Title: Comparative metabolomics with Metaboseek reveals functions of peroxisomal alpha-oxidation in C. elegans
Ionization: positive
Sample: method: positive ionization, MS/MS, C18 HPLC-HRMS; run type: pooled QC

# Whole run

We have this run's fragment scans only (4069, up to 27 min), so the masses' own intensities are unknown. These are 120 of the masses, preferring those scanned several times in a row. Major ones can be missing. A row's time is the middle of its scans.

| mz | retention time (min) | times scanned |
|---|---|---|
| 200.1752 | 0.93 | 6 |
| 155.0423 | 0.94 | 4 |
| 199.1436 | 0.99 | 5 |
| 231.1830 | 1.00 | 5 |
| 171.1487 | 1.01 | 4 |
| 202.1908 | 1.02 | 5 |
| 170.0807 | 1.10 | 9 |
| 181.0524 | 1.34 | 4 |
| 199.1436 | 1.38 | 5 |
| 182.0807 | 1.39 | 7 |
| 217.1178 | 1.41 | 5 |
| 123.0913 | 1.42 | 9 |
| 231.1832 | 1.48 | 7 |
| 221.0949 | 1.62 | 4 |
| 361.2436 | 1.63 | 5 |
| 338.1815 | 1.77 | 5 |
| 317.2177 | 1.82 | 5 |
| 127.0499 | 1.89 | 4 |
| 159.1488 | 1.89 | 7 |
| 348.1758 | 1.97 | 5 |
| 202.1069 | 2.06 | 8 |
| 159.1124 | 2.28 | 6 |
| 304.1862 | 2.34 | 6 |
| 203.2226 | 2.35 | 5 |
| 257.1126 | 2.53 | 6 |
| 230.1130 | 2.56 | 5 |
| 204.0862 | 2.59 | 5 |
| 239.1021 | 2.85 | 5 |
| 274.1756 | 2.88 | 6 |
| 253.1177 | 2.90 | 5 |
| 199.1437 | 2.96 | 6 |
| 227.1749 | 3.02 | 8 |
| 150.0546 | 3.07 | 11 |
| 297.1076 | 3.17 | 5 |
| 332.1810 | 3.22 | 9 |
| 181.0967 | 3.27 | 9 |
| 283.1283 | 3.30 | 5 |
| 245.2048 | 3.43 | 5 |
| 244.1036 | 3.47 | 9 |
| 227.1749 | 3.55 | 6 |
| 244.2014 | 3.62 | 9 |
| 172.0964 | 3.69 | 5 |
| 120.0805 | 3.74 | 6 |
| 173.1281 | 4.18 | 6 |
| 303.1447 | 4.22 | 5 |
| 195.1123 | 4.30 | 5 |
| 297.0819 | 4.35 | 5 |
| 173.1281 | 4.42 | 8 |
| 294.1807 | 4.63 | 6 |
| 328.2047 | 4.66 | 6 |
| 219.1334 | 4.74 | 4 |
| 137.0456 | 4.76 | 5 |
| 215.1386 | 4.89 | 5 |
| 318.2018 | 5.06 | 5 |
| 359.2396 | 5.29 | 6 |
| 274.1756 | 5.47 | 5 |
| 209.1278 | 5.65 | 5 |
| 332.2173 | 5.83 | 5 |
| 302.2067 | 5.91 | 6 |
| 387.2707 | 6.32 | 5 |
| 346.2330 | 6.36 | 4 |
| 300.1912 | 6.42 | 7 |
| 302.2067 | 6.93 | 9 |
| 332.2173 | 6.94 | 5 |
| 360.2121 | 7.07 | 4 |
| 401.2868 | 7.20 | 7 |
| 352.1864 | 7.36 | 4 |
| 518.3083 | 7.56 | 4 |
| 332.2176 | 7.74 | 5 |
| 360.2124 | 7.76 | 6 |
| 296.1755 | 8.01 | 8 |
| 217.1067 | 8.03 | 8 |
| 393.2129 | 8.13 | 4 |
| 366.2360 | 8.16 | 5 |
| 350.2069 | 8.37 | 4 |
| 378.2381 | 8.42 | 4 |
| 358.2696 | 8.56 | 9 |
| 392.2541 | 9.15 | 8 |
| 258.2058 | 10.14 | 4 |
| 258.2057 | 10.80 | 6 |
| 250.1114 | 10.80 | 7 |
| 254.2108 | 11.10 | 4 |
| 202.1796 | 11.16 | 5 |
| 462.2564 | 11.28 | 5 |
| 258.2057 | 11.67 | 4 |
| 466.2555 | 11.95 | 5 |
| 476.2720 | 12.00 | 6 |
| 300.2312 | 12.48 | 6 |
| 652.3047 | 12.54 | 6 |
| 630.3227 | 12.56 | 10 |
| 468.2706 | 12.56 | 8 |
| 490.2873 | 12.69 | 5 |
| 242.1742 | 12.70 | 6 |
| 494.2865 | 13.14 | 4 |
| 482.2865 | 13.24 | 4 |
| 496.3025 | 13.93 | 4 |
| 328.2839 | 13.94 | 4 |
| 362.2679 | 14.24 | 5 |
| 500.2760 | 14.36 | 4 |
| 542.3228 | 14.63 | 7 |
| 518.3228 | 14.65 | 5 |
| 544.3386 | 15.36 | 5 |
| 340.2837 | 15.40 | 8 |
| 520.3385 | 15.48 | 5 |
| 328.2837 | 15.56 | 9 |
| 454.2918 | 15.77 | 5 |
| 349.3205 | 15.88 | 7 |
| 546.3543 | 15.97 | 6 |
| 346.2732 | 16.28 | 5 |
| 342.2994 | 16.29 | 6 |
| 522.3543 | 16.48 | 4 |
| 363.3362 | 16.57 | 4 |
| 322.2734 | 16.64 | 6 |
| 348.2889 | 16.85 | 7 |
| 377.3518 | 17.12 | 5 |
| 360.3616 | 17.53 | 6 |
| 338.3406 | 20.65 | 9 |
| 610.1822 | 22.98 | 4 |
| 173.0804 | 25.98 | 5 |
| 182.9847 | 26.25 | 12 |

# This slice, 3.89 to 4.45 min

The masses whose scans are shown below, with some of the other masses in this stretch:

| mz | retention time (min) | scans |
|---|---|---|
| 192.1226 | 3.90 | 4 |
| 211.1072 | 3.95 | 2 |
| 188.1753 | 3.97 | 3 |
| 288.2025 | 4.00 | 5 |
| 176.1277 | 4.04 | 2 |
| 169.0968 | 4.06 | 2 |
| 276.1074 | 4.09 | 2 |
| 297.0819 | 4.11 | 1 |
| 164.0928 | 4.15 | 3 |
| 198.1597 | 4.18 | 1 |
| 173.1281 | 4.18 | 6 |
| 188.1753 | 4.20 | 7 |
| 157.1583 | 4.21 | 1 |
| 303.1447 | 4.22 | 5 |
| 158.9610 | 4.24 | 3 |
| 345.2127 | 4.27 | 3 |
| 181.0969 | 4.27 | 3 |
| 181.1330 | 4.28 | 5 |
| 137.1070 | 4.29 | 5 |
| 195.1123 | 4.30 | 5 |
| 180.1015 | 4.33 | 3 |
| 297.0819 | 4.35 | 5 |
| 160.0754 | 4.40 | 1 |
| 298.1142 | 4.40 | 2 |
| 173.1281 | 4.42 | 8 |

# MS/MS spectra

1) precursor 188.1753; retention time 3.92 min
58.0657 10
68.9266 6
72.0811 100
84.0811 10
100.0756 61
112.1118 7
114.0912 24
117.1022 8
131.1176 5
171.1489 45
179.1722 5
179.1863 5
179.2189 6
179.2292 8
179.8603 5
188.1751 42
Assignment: [M+H]+ of C9H21N3O; probably N8-Acetylspermidine, CC(=O)NCCCCNCCCN or a near isomer.
Fragment ions: 188.1751: C9H22N3O+ precursor | 171.1489: C9H19N2O+ loss of NH3 | 131.1176: C6H15N2O+ loss of C3H7N | 117.1022: C5H13N2O+ loss of C4H9N | 114.0912: C6H12NO+ loss of C3H10N2 | 112.1118: C7H14N+ loss of C2H8N2O | 100.0756: C5H10NO+ loss of C4H12N2 | 84.0811: C5H10N+ | 72.0811: C4H10N+ | 58.0657: C3H8N+

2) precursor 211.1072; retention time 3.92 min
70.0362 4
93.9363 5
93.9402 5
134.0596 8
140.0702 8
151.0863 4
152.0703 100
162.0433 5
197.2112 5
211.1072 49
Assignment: [M+H]+ of C10H14N2O3; best candidate, uncertain: CC(=O)NCc1c(CO)cnc(C)c1O. Class: Pyridines and derivatives.
Candidates for C10H14N2O3 [M+H]+, with the chance of each: CC(=O)NCc1c(CO)cnc(C)c1O 0.62 | CC(=O)NCc1c(C)cc(C)n(O)c1=O 0.04 | CC(=O)OCc1cnc(C)c(O)c1CN 0.04 | other 0.30
Fragment ions: 211.1072: C10H15N2O3+ precursor | 152.0703: C8H10NO2+ loss of C2H5NO | 151.0863: C8H11N2O+ loss of C2H4O2 | 140.0702: C7H10NO2+ loss of C3H5NO | 134.0596: C8H8NO+ loss of C2H7NO2

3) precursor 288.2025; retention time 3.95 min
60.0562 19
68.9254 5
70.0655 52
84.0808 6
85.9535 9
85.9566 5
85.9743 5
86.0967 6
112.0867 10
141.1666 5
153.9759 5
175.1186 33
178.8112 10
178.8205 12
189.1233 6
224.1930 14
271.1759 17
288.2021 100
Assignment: Likely formula C12H25N5O3 ([M+H]+, ion C12H26N5O3+).
Candidates for C12H25N5O3 [M+H]+, with the chance of each: Arginylleucine, CC(C)CC(NC(=O)C(N)CCCNC(=N)N)C(=O)O 0.11 | CCC(C)C(NC(=O)C(N)CCCN=C(N)N)C(=O)O 0.05 | LR dipeptide, CC(C)CC(N)C(=O)NC(CCCN=C(N)N)C(=O)O 0.03 | other 0.81
Fragment ions: 288.2021: C12H26N5O3+ precursor | 271.1759: C12H23N4O3+ loss of NH3 | 189.1233: C8H17N2O3+ loss of C4H9N3 | 175.1186: C6H15N4O2+ | 112.0867: C5H10N3+ | 86.0967: C5H12N+ | 84.0808: C5H10N+ | 70.0655: C4H8N+

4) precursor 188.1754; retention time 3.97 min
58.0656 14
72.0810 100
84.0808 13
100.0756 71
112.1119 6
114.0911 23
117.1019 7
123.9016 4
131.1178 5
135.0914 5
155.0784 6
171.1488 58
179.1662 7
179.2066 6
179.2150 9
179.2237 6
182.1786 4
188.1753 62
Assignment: [M+H]+ of C9H21N3O; probably N8-Acetylspermidine, CC(=O)NCCCCNCCCN or a near isomer.
Fragment ions: 188.1753: C9H22N3O+ precursor | 171.1488: C9H19N2O+ loss of NH3 | 131.1178: C6H15N2O+ loss of C3H7N | 117.1019: C5H13N2O+ loss of C4H9N | 114.0911: C6H12NO+ loss of C3H10N2 | 112.1119: C7H14N+ loss of C2H8N2O | 100.0756: C5H10NO+ loss of C4H12N2 | 84.0808: C5H10N+ | 72.0810: C4H10N+ | 58.0656: C3H8N+

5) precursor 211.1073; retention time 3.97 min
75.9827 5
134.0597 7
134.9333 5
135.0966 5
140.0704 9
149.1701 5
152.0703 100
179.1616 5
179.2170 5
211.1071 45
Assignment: [M+H]+ of C10H14N2O3; best candidate, uncertain: CC(=O)NCc1c(CO)cnc(C)c1O.
Candidates for C10H14N2O3 [M+H]+, with the chance of each: CC(=O)NCc1c(CO)cnc(C)c1O 0.61 | CC(=O)NCc1c(C)cc(C)n(O)c1=O 0.04 | CC(=O)OCc1cnc(C)c(O)c1CN 0.04 | other 0.31
Fragment ions: 211.1071: C10H15N2O3+ precursor | 152.0703: C8H10NO2+ loss of C2H5NO | 140.0704: C7H10NO2+ loss of C3H5NO | 134.0597: C8H8NO+ loss of C2H7NO2

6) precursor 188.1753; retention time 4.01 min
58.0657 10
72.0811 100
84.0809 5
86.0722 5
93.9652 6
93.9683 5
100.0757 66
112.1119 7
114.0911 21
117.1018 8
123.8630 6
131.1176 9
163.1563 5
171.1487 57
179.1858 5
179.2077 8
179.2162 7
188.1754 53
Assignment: [M+H]+ of C9H21N3O; probably N8-Acetylspermidine, CC(=O)NCCCCNCCCN or a near isomer. Class: Carboximidic acids and derivatives.
Fragment ions: 188.1754: C9H22N3O+ precursor | 171.1487: C9H19N2O+ loss of NH3 | 131.1176: C6H15N2O+ loss of C3H7N | 117.1018: C5H13N2O+ loss of C4H9N | 114.0911: C6H12NO+ loss of C3H10N2 | 112.1119: C7H14N+ loss of C2H8N2O | 100.0757: C5H10NO+ loss of C4H12N2 | 84.0809: C5H10N+ | 72.0811: C4H10N+ | 58.0657: C3H8N+

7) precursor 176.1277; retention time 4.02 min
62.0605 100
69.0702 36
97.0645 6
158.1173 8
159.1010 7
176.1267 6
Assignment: Likely formula C8H17NO3 ([M+H]+, ion C8H18NO3+).
Fragment ions: 176.1267: C8H18NO3+ precursor | 159.1010: C8H15O3+ loss of NH3 | 158.1173: C8H16NO2+ loss of H2O | 97.0645: C6H9O+ | 69.0702: C5H9+ | 62.0605: C2H8NO+

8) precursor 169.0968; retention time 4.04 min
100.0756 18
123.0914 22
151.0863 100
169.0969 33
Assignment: Likely formula C8H12N2O2 ([M+H]+, ion C8H13N2O2+).
Candidates for C8H12N2O2 [M+H]+, with the chance of each: 2-butyl-1H-imidazole-5-carboxylic acid, CCCCc1ncc(C(=O)O)[nH]1 0.13 | 4-hydroxy-3-propyl-1,2-dihydrodiazepin-5-one, CCCC1=C(O)C(=O)C=CNN1 0.05 | other 0.82
Fragment ions: 169.0969: C8H13N2O2+ precursor | 151.0863: C8H11N2O+ loss of H2O | 123.0914: C7H11N2+ loss of CH2O2 | 100.0756: C5H10NO+ loss of C3H3NO

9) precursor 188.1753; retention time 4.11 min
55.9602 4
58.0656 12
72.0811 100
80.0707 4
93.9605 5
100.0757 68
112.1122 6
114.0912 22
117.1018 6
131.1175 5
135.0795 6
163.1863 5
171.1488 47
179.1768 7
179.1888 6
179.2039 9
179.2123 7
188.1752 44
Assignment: [M+H]+ of C9H21N3O; probably N8-Acetylspermidine, CC(=O)NCCCCNCCCN or a near isomer. Class: Carboximidic acids and derivatives.
Fragment ions: 188.1752: C9H22N3O+ precursor | 171.1488: C9H19N2O+ loss of NH3 | 131.1175: C6H15N2O+ loss of C3H7N | 117.1018: C5H13N2O+ loss of C4H9N | 114.0912: C6H12NO+ loss of C3H10N2 | 112.1122: C7H14N+ loss of C2H8N2O | 100.0757: C5H10NO+ loss of C4H12N2 | 72.0811: C4H10N+ | 58.0656: C3H8N+

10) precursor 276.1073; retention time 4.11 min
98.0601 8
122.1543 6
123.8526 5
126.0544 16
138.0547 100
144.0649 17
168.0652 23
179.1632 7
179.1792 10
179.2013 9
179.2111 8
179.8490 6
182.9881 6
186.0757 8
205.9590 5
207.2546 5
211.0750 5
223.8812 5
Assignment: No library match. Ranked ion formulas (unconfirmed): C11H18NO7+, score 0.82. If C11H18NO7+: peaks explained: 186.0757 C8H12NO4+, 168.0652 C8H10NO3+, 144.0649 C6H10NO3+, 138.0547 C7H8NO2+, 126.0544 C6H8NO2+, 98.0601 C5H8NO+. Mass differences fit C5H8O4 to 144.0649.

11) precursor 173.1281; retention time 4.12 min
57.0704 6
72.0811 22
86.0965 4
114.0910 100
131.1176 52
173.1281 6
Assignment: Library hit: N-(4-acetamidobutyl)acetamide; C8H16N2O2; [M+H]+; CC(=O)NCCCCNC(C)=O.
Fragment ions: 173.1281: C8H17N2O2+ precursor | 131.1176: C6H15N2O+ loss of C2H2O | 114.0910: C6H12NO+ (piece *CCCCNC(C)=O) | 72.0811: C4H10N+

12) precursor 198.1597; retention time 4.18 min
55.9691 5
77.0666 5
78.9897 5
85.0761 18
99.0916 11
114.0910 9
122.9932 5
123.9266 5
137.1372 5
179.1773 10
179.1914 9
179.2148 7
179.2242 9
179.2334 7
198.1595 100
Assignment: The ion is C10H20N3O+. This ion alone may not settle the call.

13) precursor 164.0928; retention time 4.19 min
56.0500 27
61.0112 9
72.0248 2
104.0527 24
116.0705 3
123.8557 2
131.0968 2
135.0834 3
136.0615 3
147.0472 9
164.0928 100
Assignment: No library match. No confident formula. By mass alone: 136.0615 C5H6N5+, 116.0705 C5H10NO2+.

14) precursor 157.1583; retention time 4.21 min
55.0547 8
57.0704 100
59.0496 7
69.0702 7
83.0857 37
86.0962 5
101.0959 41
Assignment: Likely formula C10H20O ([M+H]+, ion C10H21O+).
Fragment ions: 101.0959: C6H13O+ loss of C4H8 | 83.0857: C6H11+ loss of C4H10O | 69.0702: C5H9+ loss of C5H12O | 59.0496: C3H7O+ loss of C7H14 | 57.0704: C4H9+ | 55.0547: C4H7+

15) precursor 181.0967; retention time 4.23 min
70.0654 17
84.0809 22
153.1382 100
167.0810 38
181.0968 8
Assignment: The ion is C9H13N2O2+.

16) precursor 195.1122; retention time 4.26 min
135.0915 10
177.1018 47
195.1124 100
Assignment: Likely formula C10H14N2O2 ([M+H]+, ion C10H15N2O2+). A better scan would help confirm this.
Candidates for C10H14N2O2 [M+H]+, with the chance of each: 3-(4,5,6,7-tetrahydro-1H-indazol-3-yl)propanoic acid, O=C(O)CCc1n[nH]c2c1CCCC2 0.18 | other 0.82
Fragment ions: 195.1124: C10H15N2O2+ precursor | 177.1018: C10H13N2O+ loss of H2O | 135.0915: C8H11N2+ loss of C2H4O2

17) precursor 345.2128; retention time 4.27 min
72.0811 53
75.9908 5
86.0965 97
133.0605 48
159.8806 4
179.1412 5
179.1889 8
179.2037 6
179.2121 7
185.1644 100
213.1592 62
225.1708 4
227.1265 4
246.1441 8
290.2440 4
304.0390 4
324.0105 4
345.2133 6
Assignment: Likely formula C15H28N4O5 ([M+H]+, ion C15H29N4O5+).
Candidates for C15H28N4O5 [M+H]+, with the chance of each: Val-Leu-Asn, CC(C)CC(NC(=O)C(N)C(C)C)C(=O)NC(CC(N)=O)C(=O)O 0.21 | Val-Ile-Asn, CCC(C)C(NC(=O)C(N)C(C)C)C(=O)NC(CC(N)=O)C(=O)O 0.08 | other 0.71
Fragment ions: 345.2133: C15H29N4O5+ precursor | 246.1441: C10H20N3O4+ loss of C5H9NO | 227.1265: C12H19O4+ | 225.1708: C11H21N4O+ | 213.1592: C11H21N2O2+ | 185.1644: C10H21N2O+ | 133.0605: C4H9N2O3+ | 86.0965: C5H12N+ | 72.0811: C4H10N+

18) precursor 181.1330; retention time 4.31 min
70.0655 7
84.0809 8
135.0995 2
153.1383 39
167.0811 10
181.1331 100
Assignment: The ion is C10H17N2O+.
Fragment ions: 181.1331: C10H17N2O+ precursor | 153.1383: C9H17N2+ loss of CO | 84.0809: C5H10N+ loss of C5H7NO | 70.0655: C4H8N+

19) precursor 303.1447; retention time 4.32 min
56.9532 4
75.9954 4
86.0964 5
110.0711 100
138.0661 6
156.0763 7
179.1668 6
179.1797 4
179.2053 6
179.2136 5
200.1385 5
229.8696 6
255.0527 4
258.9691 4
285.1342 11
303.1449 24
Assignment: Likely formula C15H18N4O3 ([M+H]+, ion C15H19N4O3+). A better scan would help confirm this.
Candidates for C15H18N4O3 [M+H]+, with the chance of each: Histidinyl-Phenylalanine, NC(Cc1cnc[nH]1)C(=O)NC(Cc1ccccc1)C(=O)O 0.17 | Phe-his, NC(Cc1ccccc1)C(=O)NC(Cc1cnc[nH]1)C(=O)O 0.04 | other 0.79
Fragment ions: 303.1449: C15H19N4O3+ precursor | 285.1342: C15H17N4O2+ loss of H2O | 156.0763: C6H10N3O2+ | 138.0661: C6H8N3O+ | 110.0711: C5H8N3+ | 86.0964: C5H12N+

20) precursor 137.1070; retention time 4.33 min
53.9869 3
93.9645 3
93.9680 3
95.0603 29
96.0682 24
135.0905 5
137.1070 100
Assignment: Likely formula C8H12N2 ([M+H]+, ion C8H13N2+).
Candidates for C8H12N2 [M+H]+, with the chance of each: 2-Isopropyl-5-methylpyrazine, Cc1cnc(C(C)C)cn1 0.44 | other 0.56
Fragment ions: 137.1070: C8H13N2+ precursor | 95.0603: C5H7N2+ loss of C3H6

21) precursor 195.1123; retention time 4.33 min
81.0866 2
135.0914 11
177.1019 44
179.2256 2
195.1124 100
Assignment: Likely formula C10H14N2O2 ([M+H]+, ion C10H15N2O2+).
Candidates for C10H14N2O2 [M+H]+, with the chance of each: 3-(4,5,6,7-tetrahydro-1H-indazol-3-yl)propanoic acid, O=C(O)CCc1n[nH]c2c1CCCC2 0.15 | 2-(1-methylcyclopentyl)-1H-imidazole-5-carboxylic acid, CC1(c2ncc(C(=O)O)[nH]2)CCCC1 0.03 | other 0.82
Fragment ions: 195.1124: C10H15N2O2+ precursor | 177.1019: C10H13N2O+ loss of H2O | 135.0914: C8H11N2+ loss of C2H4O2

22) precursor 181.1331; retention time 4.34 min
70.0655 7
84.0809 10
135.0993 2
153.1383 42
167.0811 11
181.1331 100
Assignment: The ion is C10H17N2O+.
Fragment ions: 181.1331: C10H17N2O+ precursor | 153.1383: C9H17N2+ loss of CO | 84.0809: C5H10N+ loss of C5H7NO | 70.0655: C4H8N+

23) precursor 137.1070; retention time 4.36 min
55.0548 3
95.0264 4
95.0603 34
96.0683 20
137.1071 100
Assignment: Likely formula C8H12N2 ([M+H]+, ion C8H13N2+).
Fragment ions: 137.1071: C8H13N2+ precursor | 95.0603: C5H7N2+ loss of C3H6 | 55.0548: C4H7+ loss of C4H6N2

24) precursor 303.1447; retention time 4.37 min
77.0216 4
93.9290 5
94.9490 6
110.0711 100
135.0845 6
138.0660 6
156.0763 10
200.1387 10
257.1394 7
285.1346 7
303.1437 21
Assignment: Likely formula C15H18N4O3 ([M+H]+, ion C15H19N4O3+).
Candidates for C15H18N4O3 [M+H]+, with the chance of each: Histidinyl-Phenylalanine, NC(Cc1cnc[nH]1)C(=O)NC(Cc1ccccc1)C(=O)O 0.18 | Phe-his, NC(Cc1ccccc1)C(=O)NC(Cc1cnc[nH]1)C(=O)O 0.04 | other 0.78
Fragment ions: 303.1437: C15H19N4O3+ precursor | 285.1346: C15H17N4O2+ loss of H2O | 257.1394: C14H17N4O+ loss of CH2O2 | 156.0763: C6H10N3O2+ | 138.0660: C6H8N3O+ | 110.0711: C5H8N3+

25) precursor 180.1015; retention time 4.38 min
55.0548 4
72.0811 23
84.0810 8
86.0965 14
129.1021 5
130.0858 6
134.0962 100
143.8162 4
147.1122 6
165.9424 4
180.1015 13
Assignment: Likely N-Methylphenylalanine, CNC(Cc1ccccc1)C(=O)O (C10H13NO2, [M+H]+). Class: Carboxylic acids and derivatives.
Candidates for C10H13NO2 [M+H]+, with the chance of each: N-Methylphenylalanine, CNC(Cc1ccccc1)C(=O)O 0.78 | other 0.22
Fragment ions: 180.1015: C10H14NO2+ precursor | 134.0962: C9H12N+ loss of CH2O2 | 130.0858: C6H12NO2+ loss of C4H2 | 84.0810: C5H10N+ loss of C5H4O2 | 72.0811: C4H10N+ | 55.0548: C4H7+

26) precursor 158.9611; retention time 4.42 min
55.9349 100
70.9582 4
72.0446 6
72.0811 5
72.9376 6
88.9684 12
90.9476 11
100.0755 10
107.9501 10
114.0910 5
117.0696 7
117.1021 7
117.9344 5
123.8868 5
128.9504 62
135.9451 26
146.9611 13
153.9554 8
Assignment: Reads as inorganic or metal-containing ion.

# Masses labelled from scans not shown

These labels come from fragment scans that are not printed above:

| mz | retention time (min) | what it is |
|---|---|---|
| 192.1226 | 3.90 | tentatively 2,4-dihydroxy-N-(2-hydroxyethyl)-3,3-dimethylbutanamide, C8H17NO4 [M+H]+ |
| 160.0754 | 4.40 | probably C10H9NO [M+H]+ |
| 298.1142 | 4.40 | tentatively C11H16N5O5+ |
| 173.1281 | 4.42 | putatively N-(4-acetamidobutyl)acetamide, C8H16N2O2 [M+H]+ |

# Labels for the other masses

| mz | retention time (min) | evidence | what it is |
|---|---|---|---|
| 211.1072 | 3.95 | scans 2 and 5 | tentatively CC(=O)NCc1c(CO)cnc(C)c1O, C10H14N2O3 [M+H]+ |
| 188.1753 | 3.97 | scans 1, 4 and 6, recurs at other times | likely N8-Acetylspermidine or an isomer, C9H21N3O [M+H]+ (perhaps background, or a peak's tail) |
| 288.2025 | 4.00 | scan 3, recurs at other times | probably C12H25N5O3 [M+H]+ (perhaps background, or a peak's tail) |
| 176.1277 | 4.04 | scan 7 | probably C8H17NO3 [M+H]+ |
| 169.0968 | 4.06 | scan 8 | probably C8H12N2O2 [M+H]+ |
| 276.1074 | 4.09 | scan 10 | unassigned |
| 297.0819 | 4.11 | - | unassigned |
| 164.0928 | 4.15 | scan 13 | unassigned |
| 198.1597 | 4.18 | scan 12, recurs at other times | probably C10H20N3O+ (perhaps background, or a peak's tail) |
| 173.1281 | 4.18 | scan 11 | putatively N-(4-acetamidobutyl)acetamide, C8H16N2O2 [M+H]+ |
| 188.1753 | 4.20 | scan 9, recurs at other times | likely N8-Acetylspermidine or an isomer, C9H21N3O [M+H]+ (perhaps background, or a peak's tail) |
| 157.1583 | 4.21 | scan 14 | probably C10H20O [M+H]+ |
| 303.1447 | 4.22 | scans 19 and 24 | probably C15H18N4O3 [M+H]+ |
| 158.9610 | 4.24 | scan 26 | probably an inorganic or metal-containing ion |
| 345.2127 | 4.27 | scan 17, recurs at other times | probably C15H28N4O5 [M+H]+ (perhaps background, or a peak's tail) |
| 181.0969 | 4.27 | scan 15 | probably C9H13N2O2+ |
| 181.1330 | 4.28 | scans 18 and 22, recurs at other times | C10H17N2O+ (perhaps background, or a peak's tail) |
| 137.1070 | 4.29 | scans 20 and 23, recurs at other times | probably C8H12N2 [M+H]+ (perhaps background, or a peak's tail) |
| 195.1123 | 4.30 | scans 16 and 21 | probably C10H14N2O2 [M+H]+ |
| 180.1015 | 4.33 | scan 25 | likely N-Methylphenylalanine, C10H13NO2 [M+H]+ |
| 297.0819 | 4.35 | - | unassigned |